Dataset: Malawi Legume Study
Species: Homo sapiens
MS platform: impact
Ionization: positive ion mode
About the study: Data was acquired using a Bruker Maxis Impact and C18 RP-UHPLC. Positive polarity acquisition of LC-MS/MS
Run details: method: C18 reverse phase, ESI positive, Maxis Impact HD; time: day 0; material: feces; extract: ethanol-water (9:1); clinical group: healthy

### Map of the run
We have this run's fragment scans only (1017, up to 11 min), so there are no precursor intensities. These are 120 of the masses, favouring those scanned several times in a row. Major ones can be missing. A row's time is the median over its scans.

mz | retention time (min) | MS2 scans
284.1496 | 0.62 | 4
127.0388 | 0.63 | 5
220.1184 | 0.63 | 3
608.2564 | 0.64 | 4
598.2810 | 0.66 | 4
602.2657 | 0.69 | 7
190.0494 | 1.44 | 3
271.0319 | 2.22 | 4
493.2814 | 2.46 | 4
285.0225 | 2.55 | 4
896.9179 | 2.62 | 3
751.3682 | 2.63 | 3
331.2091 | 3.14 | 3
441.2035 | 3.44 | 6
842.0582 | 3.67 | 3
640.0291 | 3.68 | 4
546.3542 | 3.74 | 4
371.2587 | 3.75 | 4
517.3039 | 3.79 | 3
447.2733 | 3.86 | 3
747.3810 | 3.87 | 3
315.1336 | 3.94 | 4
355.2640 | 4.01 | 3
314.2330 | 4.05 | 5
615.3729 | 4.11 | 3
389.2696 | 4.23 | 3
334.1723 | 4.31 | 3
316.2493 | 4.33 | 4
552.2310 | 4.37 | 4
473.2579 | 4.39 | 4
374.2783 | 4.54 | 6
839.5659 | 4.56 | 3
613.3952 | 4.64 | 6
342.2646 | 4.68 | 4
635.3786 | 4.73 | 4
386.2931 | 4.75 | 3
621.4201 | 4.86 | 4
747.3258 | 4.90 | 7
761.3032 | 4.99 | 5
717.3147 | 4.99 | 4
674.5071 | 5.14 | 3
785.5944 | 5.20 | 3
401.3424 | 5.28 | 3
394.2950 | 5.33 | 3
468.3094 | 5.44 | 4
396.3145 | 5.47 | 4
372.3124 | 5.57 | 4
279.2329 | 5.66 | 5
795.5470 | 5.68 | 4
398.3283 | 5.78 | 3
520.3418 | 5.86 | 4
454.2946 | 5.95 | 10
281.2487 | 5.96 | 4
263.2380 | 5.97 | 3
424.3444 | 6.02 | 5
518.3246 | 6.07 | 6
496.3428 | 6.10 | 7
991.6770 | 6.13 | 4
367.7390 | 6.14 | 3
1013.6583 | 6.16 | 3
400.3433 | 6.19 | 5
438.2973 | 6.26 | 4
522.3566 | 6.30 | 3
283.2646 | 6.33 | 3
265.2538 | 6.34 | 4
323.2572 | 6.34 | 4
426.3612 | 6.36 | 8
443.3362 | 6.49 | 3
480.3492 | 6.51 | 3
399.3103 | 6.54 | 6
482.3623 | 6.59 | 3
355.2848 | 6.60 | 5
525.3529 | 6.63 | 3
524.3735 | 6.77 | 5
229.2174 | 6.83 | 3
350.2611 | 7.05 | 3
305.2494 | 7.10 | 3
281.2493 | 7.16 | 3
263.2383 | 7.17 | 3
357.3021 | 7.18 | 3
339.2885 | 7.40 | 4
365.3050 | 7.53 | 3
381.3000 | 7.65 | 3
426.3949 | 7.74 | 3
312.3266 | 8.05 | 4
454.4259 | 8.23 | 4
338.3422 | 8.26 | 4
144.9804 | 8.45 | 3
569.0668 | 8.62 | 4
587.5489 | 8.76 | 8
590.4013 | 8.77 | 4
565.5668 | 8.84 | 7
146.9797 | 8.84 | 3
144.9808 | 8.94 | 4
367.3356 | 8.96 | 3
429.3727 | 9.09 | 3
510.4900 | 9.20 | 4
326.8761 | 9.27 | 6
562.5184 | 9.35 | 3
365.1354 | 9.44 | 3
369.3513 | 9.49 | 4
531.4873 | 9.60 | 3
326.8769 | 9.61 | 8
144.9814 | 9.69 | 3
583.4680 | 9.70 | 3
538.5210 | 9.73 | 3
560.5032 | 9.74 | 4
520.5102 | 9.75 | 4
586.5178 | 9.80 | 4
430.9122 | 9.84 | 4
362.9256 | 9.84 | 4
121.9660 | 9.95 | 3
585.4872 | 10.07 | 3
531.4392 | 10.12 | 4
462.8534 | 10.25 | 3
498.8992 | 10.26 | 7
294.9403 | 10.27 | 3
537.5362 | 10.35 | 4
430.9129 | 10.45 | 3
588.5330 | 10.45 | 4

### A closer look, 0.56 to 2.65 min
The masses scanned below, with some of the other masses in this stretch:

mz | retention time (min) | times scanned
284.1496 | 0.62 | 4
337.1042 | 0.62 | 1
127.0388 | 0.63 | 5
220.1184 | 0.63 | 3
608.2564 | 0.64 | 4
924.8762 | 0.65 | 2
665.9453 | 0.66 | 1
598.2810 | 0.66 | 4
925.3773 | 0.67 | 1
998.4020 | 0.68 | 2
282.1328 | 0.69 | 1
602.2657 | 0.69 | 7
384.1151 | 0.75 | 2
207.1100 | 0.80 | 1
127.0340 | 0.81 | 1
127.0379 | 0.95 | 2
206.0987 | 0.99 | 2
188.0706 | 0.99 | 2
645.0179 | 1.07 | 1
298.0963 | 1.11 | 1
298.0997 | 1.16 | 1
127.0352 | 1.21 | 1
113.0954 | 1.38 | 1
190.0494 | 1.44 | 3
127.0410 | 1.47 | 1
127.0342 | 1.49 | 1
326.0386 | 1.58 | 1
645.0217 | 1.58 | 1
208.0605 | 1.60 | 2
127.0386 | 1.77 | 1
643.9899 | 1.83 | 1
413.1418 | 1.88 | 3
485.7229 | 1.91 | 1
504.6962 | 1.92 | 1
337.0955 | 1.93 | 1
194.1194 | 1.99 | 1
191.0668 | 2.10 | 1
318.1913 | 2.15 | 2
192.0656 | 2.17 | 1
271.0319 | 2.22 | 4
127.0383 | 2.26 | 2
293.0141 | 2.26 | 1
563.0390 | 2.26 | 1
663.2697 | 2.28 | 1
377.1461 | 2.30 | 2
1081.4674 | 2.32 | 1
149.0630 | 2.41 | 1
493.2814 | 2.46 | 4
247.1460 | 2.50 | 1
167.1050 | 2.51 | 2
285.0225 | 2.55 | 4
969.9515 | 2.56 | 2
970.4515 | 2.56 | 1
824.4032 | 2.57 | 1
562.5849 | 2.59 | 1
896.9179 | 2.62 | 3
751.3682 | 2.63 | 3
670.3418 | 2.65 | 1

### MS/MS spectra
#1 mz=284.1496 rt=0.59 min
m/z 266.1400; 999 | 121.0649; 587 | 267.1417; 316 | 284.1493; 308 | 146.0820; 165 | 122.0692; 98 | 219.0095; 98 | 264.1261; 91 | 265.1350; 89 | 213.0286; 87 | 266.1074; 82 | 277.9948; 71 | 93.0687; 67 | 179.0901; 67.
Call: Ion formula probably C14H22NO5+. (p = 0.53).
Peaks: 121.0649 = C8H9O+; 146.0820 = C6H12NO3+; 266.1400 = C14H20NO4+ loss of H2O; 284.1493 = C14H22NO5+ (precursor)

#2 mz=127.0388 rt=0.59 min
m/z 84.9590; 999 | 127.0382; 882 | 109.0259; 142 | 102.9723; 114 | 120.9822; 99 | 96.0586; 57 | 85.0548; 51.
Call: Reads as inorganic or metal-containing ion. (p = 0.80)

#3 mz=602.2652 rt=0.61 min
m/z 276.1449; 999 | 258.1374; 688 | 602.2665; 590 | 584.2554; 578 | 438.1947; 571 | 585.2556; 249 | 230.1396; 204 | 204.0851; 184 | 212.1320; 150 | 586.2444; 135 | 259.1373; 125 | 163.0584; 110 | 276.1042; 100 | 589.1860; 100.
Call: Ion C24H44NO16+, likely [M+H]+ of C24H43NO16; structure open. A better scan would help confirm this. (p = 0.88).
Peaks: 230.1396 = C11H20NO4+; 259.1373 = C19H17N+•; 276.1449 = C12H22NO6+; 438.1947 = C18H32NO11+; 584.2554 = C24H42NO15+ loss of H2O; 586.2444 = C24H42O16+•; 602.2665 = C24H44NO16+ (precursor)

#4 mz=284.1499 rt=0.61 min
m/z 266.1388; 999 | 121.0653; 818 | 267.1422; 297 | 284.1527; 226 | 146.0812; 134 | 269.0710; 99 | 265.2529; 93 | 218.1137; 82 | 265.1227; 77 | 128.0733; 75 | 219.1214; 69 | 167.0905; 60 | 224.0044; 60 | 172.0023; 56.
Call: Ion C14H22NO5+, likely [M+H]+ of C14H21NO5; structure open. A better scan would help confirm this. (p = 0.91).
Ranked candidates for C14H21NO5 [M+H]+: 3,4,5,6-tetrahydroxy-2-(2-phenylethylamino)hexanal, O=CC(NCCc1ccccc1)C(O)C(O)C(O)CO, p=0.13; OCC1OC(O)(CNCCc2ccccc2)C(O)C1O (in silico), p=0.05; OC1COC(O)(CNCCc2ccccc2)C(O)C1O (in silico), p=0.05; OCC1(O)OC(CNCCc2ccccc2)C(O)C1O, p=0.03; none of these, p=0.74
Peaks: 121.0653 = C8H9O+; 146.0812 = C6H12NO3+; 167.0905 = C6H15O5+; 266.1388 = C14H20NO4+ loss of H2O; 284.1527 = C14H22NO5+ (precursor)

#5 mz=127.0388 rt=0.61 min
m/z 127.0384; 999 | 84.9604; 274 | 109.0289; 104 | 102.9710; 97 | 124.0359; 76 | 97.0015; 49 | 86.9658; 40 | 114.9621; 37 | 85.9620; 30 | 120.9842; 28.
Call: Ion formula probably C6H7O3+. A better scan would help confirm this.

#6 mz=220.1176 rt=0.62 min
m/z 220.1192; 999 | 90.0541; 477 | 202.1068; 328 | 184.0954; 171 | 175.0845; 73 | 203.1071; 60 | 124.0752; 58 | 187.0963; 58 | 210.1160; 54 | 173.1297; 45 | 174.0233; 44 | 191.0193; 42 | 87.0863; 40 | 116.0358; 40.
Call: Tentatively pantothenic acid, CC(C)(CO)C(O)C(=O)NCCC(=O)O (C9H17NO5, [M+H]+). (p = 0.56).
Ranked candidates for C9H17NO5 [M+H]+: pantothenic acid, CC(C)(CO)C(O)C(=O)NCCC(=O)O, p=0.56; none of these, p=0.44
Peaks: 90.0541 = C3H8NO2+; 124.0752 = C7H10NO+; 202.1068 = C9H16NO4+ loss of H2O; 220.1192 = C9H18NO5+ (precursor)

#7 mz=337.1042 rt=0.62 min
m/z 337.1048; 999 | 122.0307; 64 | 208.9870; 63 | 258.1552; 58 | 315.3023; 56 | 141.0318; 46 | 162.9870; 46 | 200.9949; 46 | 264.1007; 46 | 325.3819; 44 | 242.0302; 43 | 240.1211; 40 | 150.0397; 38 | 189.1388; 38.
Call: Ion formula probably C18H18NaO5+. Another ion of the same compound would help confirm this.

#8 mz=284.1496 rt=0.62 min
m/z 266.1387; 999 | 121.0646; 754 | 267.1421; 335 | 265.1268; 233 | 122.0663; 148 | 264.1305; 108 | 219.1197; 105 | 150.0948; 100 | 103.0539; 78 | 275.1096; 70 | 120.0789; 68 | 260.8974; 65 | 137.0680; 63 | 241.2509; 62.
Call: Ion C14H22NO5+, likely [M+H]+ of C14H21NO5; structure open. (p = 0.79).
Peaks: 103.0539 = C8H7+; 121.0646 = C8H9O+; 266.1387 = C14H20NO4+ loss of H2O

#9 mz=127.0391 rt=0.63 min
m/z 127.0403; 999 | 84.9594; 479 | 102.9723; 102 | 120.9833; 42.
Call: Reads as inorganic or metal-containing ion. (p = 0.80)

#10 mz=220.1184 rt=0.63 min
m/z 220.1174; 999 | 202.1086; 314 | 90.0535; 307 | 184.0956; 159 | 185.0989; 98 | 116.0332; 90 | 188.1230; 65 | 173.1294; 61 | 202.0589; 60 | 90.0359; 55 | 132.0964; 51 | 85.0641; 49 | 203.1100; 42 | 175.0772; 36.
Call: Tentatively pantothenic acid, CC(C)(CO)C(O)C(=O)NCCC(=O)O (C9H17NO5, [M+H]+).

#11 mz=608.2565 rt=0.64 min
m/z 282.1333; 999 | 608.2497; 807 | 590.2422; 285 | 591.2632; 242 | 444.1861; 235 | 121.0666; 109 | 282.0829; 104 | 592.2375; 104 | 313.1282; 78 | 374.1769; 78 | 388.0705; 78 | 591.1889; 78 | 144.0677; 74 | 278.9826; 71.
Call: No annotation.

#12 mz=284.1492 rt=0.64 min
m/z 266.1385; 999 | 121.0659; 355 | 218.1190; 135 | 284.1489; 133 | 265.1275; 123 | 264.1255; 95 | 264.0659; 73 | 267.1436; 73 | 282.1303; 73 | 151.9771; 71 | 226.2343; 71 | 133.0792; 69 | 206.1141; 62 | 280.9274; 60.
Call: Ion formula probably C14H22NO5+. (p = 0.55).
Peaks: 121.0659 = C8H9O+; 218.1190 = C13H16NO2+; 266.1385 = C14H20NO4+ loss of H2O; 284.1489 = C14H22NO5+ (precursor)

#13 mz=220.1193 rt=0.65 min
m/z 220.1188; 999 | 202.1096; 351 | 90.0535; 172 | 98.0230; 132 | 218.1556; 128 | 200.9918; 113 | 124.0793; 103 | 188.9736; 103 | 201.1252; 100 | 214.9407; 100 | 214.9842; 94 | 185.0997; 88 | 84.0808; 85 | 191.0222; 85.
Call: Ion formula probably C9H18NO5+.

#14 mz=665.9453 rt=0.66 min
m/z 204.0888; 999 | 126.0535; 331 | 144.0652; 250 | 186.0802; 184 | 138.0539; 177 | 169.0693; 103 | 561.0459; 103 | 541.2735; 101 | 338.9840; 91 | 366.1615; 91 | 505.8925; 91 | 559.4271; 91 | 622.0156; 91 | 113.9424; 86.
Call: Fragments with one fitting formula: 144.0652 C6H10NO3+.

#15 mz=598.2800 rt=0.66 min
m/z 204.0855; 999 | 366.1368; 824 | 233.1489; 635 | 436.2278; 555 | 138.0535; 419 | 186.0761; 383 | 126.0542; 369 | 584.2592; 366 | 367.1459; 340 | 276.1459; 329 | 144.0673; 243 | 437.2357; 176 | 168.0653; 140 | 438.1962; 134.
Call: Ion C24H44N3O14+, likely [M+H]+ of C24H43N3O14; structure open. (p = 0.94). Likely class: Organooxygen compounds.
Ranked candidates for C24H43N3O14 [M+H]+: CCC(C)C(NC(=O)C(N)C(C)OC1OC(CO)C(O)C(OC2OC(CO)C(O)C(O)C2O)C1NC(C)=O)C(=O)O (in silico), p=0.11; CC(=O)NC1C(OC(C)C(N)C(=O)NC(CC(C)C)C(=O)O)OC(CO)C(O)C1OC1OC(CO)C(O)C(O)C1O (in silico), p=0.04; none of these, p=0.85
Peaks: 126.0542 = C6H8NO2+; 144.0673 = C9H8N2+•; 168.0653 = C8H10NO3+; 186.0761 = C8H12NO4+; 233.1489 = C10H21N2O4+; 276.1459 = C12H22NO6+; 366.1368 = C9H24N3O12+; 436.2278 = C18H34N3O9+; 437.2357 = C20H37O10+

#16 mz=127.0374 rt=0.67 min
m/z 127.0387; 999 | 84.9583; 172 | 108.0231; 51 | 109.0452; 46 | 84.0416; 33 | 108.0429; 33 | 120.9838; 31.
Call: Reads as inorganic or metal-containing ion. A better scan would help confirm this. (p = 0.68)

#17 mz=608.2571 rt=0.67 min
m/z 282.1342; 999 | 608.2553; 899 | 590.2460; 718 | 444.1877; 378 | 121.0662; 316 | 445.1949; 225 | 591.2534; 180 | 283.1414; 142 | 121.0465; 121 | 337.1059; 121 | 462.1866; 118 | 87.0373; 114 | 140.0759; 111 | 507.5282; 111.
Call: Mass differences fit H2O to 590.2460.

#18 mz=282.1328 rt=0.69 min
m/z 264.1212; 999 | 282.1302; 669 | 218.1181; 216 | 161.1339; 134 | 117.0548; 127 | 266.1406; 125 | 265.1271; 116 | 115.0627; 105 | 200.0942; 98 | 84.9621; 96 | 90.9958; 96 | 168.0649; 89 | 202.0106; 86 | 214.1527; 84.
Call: Mass differences fit H2O to 264.1212. Fragments with one fitting formula: 117.0548 C5H9O3+.

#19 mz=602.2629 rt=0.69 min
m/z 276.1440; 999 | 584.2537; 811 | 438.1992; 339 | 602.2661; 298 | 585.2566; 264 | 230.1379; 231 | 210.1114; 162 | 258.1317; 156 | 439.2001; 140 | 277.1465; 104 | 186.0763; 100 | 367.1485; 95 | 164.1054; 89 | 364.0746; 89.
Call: Ion C24H44NO16+, likely [M+H]+ of C24H43NO16; structure open. A better scan would help confirm this. (p = 0.83).
Peaks: 186.0763 = C8H12NO4+; 210.1114 = C11H16NO3+; 230.1379 = C11H20NO4+; 276.1440 = C12H22NO6+; 364.0746 = C9H18NO14+; 438.1992 = C18H32NO11+; 584.2537 = C24H42NO15+ loss of H2O; 602.2661 = C24H44NO16+ (precursor)

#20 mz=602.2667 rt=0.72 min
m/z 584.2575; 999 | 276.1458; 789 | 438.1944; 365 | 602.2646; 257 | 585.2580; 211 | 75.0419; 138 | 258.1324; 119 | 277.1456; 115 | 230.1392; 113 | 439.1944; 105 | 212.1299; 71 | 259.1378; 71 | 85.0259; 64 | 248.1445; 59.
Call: Ion formula probably C24H44NO16+. (p = 0.55).
Peaks: 230.1392 = C11H20NO4+; 248.1445 = C18H18N+; 258.1324 = C12H20NO5+; 276.1458 = C12H22NO6+; 439.1944 = C22H31O9+; 584.2575 = C24H42NO15+ loss of H2O; 602.2646 = C24H44NO16+ (precursor)

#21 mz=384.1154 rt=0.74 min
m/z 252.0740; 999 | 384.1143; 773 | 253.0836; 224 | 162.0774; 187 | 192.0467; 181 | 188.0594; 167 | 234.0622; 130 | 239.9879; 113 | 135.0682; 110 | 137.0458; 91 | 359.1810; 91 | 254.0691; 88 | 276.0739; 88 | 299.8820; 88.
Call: Likely S-N6-succinyladenosine, O=C(O)CC(Nc1ncnc2c1ncn2C1OC(CO)C(O)C1O)C(=O)O (C14H17N5O8, [M+H]+). (p = 0.79).
Ranked candidates for C14H17N5O8 [M+H]+: S-N6-succinyladenosine, O=C(O)CC(Nc1ncnc2c1ncn2C1OC(CO)C(O)C1O)C(=O)O, p=0.79; none of these, p=0.21
Peaks: 135.0682 = C8H9NO+•; 137.0458 = C5H5N4O+; 162.0774 = C7H8N5+; 188.0594 = C10H8N2O2+•; 252.0740 = C9H10N5O4+ (*n1cnc2c(NC(CC(=O)O)C(=O)O)ncnc21); 253.0836 = C11H13N2O5+; 254.0691 = C12H8N5O2+; 276.0739 = C11H10N5O4+; 384.1143 = C14H18N5O8+ (precursor)

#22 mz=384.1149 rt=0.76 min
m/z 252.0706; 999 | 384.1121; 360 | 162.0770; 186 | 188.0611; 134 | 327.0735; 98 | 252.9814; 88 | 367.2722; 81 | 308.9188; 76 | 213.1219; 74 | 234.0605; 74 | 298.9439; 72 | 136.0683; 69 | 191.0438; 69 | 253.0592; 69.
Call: [M+H]+ of C14H17N5O8; probably S-N6-succinyladenosine, O=C(O)CC(Nc1ncnc2c1ncn2C1OC(CO)C(O)C1O)C(=O)O or a near isomer. (p = 0.74). Likely class: Purine nucleosides.
Ranked candidates for C14H17N5O8 [M+H]+: S-N6-succinyladenosine, O=C(O)CC(Nc1ncnc2c1ncn2C1OC(CO)C(O)C1O)C(=O)O, p=0.46; none of these, p=0.54
Peaks: 234.0605 = C8H12NO7+; 384.1121 = C14H18N5O8+ (precursor)

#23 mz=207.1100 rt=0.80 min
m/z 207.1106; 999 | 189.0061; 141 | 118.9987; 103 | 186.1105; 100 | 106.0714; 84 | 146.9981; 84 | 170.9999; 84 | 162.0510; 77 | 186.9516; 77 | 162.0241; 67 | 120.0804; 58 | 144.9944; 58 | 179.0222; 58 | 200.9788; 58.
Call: Ion formula probably C9H16N2NaO2+. Another ion of the same compound would help confirm this.

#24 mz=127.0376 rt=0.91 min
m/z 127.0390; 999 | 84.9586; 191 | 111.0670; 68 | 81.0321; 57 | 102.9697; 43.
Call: Reads as inorganic or metal-containing ion. A better scan would help confirm this. (p = 0.56)

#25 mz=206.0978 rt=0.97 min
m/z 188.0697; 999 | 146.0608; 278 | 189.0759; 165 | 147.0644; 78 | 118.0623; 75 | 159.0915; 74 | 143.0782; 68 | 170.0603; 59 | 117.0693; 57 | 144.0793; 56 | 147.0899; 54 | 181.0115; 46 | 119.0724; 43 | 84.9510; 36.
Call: Ion formula probably C15H12N+. May be an in-source fragment. Much of the strong signal is not assigned to this ion.

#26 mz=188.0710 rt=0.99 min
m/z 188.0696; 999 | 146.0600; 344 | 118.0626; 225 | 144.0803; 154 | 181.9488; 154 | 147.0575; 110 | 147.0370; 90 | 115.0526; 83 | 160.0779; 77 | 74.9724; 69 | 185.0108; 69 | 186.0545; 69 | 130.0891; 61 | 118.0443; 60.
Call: Composition C11H10NO2+; not identified further.

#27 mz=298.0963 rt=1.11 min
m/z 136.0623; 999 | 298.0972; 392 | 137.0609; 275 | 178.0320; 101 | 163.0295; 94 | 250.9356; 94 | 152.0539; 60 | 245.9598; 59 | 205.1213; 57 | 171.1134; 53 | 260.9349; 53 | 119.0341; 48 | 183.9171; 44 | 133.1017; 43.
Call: Tentatively 5'-methylthioadenosine, CSCC1OC(n2cnc3c(N)ncnc32)C(O)C1O or a related isomer (C11H15N5O3S, [M+H]+). (p = 0.56).
Ranked candidates for C11H15N5O3S [M+H]+: 5'-methylthioadenosine, CSCC1OC(n2cnc3c(N)ncnc32)C(O)C1O, p=0.26; none of these, p=0.74
Peaks: 136.0623 = C5H6N5+; 137.0609 = C8H9O2+; 152.0539 = C8H10NS+; 171.1134 = C8H15N2O2+; 178.0320 = C9H8NOS+; 298.0972 = C11H16N5O3S+ (precursor)

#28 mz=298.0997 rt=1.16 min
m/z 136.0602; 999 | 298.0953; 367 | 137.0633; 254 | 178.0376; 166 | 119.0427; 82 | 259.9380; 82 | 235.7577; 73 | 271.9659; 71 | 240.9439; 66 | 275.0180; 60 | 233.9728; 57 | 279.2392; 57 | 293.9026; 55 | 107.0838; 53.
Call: Tentatively 5'-methylthioadenosine, CSCC1OC(n2cnc3c(N)ncnc32)C(O)C1O (C11H15N5O3S, [M+H]+). A better scan would help confirm this. (p = 0.53).
Ranked candidates for C11H15N5O3S [M+H]+: 5'-methylthioadenosine, CSCC1OC(n2cnc3c(N)ncnc32)C(O)C1O, p=0.53; CSC1C(O)C(CO)OC1n1cnc2c(N)ncnc21, p=0.13; CC1(n2cnc3c(N)ncnc32)OC(CO)C(O)C1S, p=0.05; none of these, p=0.29
Peaks: 178.0376 = C8H6N2O3+•; 298.0953 = C11H16N5O3S+ (precursor)

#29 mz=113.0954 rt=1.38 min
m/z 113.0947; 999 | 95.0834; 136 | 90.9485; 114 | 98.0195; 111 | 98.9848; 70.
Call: Ion C7H13O+, likely [M+H]+ of C7H12O; structure open.

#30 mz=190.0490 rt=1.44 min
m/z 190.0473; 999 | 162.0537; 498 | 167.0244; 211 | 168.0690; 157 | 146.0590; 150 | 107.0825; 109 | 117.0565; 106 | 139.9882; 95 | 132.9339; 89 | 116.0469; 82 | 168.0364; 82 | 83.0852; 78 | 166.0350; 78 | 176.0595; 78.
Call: Mass differences fit CO to 162.0537, CO2 to 146.0590.

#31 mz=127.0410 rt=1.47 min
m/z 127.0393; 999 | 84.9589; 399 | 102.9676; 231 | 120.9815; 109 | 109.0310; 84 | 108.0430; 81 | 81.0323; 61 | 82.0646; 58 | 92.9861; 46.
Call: Reads as inorganic or metal-containing ion. A better scan would help confirm this. (p = 0.77)

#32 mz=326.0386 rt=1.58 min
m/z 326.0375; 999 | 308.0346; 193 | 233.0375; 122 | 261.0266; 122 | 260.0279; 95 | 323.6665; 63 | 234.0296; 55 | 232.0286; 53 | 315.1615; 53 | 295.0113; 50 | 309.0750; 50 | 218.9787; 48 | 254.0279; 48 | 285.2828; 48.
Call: Ion formula probably C11H12N5O3S2+. A better scan would help confirm this.

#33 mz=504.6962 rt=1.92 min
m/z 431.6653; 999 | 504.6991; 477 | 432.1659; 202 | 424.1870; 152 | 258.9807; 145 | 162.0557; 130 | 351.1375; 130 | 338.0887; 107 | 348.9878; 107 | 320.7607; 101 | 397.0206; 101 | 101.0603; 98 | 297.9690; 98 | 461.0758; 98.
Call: Fragments with one fitting formula: 101.0603 C5H9O2+.

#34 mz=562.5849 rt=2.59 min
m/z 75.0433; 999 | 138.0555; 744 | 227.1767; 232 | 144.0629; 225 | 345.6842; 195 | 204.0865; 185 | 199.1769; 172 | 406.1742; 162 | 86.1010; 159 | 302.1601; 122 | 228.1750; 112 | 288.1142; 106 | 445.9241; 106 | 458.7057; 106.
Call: Fragments with one fitting formula: 138.0555 C7H8NO2+, 75.0433 C3H7O2+.

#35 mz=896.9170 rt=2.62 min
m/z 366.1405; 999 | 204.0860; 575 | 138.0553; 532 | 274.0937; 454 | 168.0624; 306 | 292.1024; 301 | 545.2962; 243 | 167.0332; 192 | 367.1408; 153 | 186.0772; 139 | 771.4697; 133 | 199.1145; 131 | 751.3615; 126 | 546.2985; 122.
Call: Not annotated.

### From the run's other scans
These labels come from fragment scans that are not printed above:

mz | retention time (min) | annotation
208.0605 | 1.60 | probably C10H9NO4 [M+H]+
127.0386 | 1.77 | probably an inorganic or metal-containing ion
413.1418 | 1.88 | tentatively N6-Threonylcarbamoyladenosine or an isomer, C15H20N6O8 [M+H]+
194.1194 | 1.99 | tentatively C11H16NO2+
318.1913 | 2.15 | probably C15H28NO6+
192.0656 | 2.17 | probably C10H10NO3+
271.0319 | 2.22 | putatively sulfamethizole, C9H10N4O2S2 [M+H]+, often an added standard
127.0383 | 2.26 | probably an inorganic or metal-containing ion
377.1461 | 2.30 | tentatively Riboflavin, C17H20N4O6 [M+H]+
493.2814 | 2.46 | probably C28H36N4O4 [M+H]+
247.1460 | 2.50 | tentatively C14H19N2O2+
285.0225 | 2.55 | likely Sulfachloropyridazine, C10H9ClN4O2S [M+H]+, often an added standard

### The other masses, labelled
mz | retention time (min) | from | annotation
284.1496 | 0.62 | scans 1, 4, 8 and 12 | probably C14H21NO5 [M+H]+
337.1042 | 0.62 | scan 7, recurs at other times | tentatively C18H18NaO5+ (perhaps background, or a peak's tail)
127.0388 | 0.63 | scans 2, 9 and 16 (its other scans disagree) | probably an inorganic or metal-containing ion
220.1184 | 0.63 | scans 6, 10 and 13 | tentatively pantothenic acid, C9H17NO5 [M+H]+
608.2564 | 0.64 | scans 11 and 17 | no label
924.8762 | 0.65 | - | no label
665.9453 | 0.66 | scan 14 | no label
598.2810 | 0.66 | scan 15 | probably C24H43N3O14 [M+H]+
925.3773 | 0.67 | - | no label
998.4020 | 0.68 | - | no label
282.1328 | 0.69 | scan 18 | no label
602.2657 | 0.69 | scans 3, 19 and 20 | probably C24H43NO16 [M+H]+
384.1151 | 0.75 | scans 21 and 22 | likely S-N6-succinyladenosine, C14H17N5O8 [M+H]+
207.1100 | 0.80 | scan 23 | tentatively C9H16N2NaO2+
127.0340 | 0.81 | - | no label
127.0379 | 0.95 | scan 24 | probably an inorganic or metal-containing ion
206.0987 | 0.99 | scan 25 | tentatively C15H12N+ (the spectrum may be mixed)
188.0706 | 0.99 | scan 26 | probably C11H10NO2+
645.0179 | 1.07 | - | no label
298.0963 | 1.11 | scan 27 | tentatively 5'-methylthioadenosine or an isomer, C11H15N5O3S [M+H]+
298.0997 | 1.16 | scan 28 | tentatively 5'-methylthioadenosine, C11H15N5O3S [M+H]+
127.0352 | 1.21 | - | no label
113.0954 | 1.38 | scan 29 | probably C7H12O [M+H]+
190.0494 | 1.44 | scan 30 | no label
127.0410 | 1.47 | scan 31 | probably an inorganic or metal-containing ion
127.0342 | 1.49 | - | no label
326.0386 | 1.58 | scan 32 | tentatively C11H12N5O3S2+
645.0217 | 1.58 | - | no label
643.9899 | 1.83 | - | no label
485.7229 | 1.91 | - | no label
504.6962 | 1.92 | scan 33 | no label
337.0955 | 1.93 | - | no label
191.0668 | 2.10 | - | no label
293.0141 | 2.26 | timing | probably [M+Na]+ of the molecule that gives 271.0319 (putatively sulfamethizole), often an added standard
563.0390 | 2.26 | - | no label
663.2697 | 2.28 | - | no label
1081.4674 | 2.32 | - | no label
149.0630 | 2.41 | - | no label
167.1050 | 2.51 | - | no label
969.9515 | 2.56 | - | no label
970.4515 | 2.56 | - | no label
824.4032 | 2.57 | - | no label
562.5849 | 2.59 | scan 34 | no label
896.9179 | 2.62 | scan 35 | no label
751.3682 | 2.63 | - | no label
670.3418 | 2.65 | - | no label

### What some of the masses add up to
- At 2.22 min, 2 masses probably come from one molecule, putatively sulfamethizole (C9H10N4O2S2), often an added standard: 271.0319 [M+H]+ and 293.0141 [M+Na]+.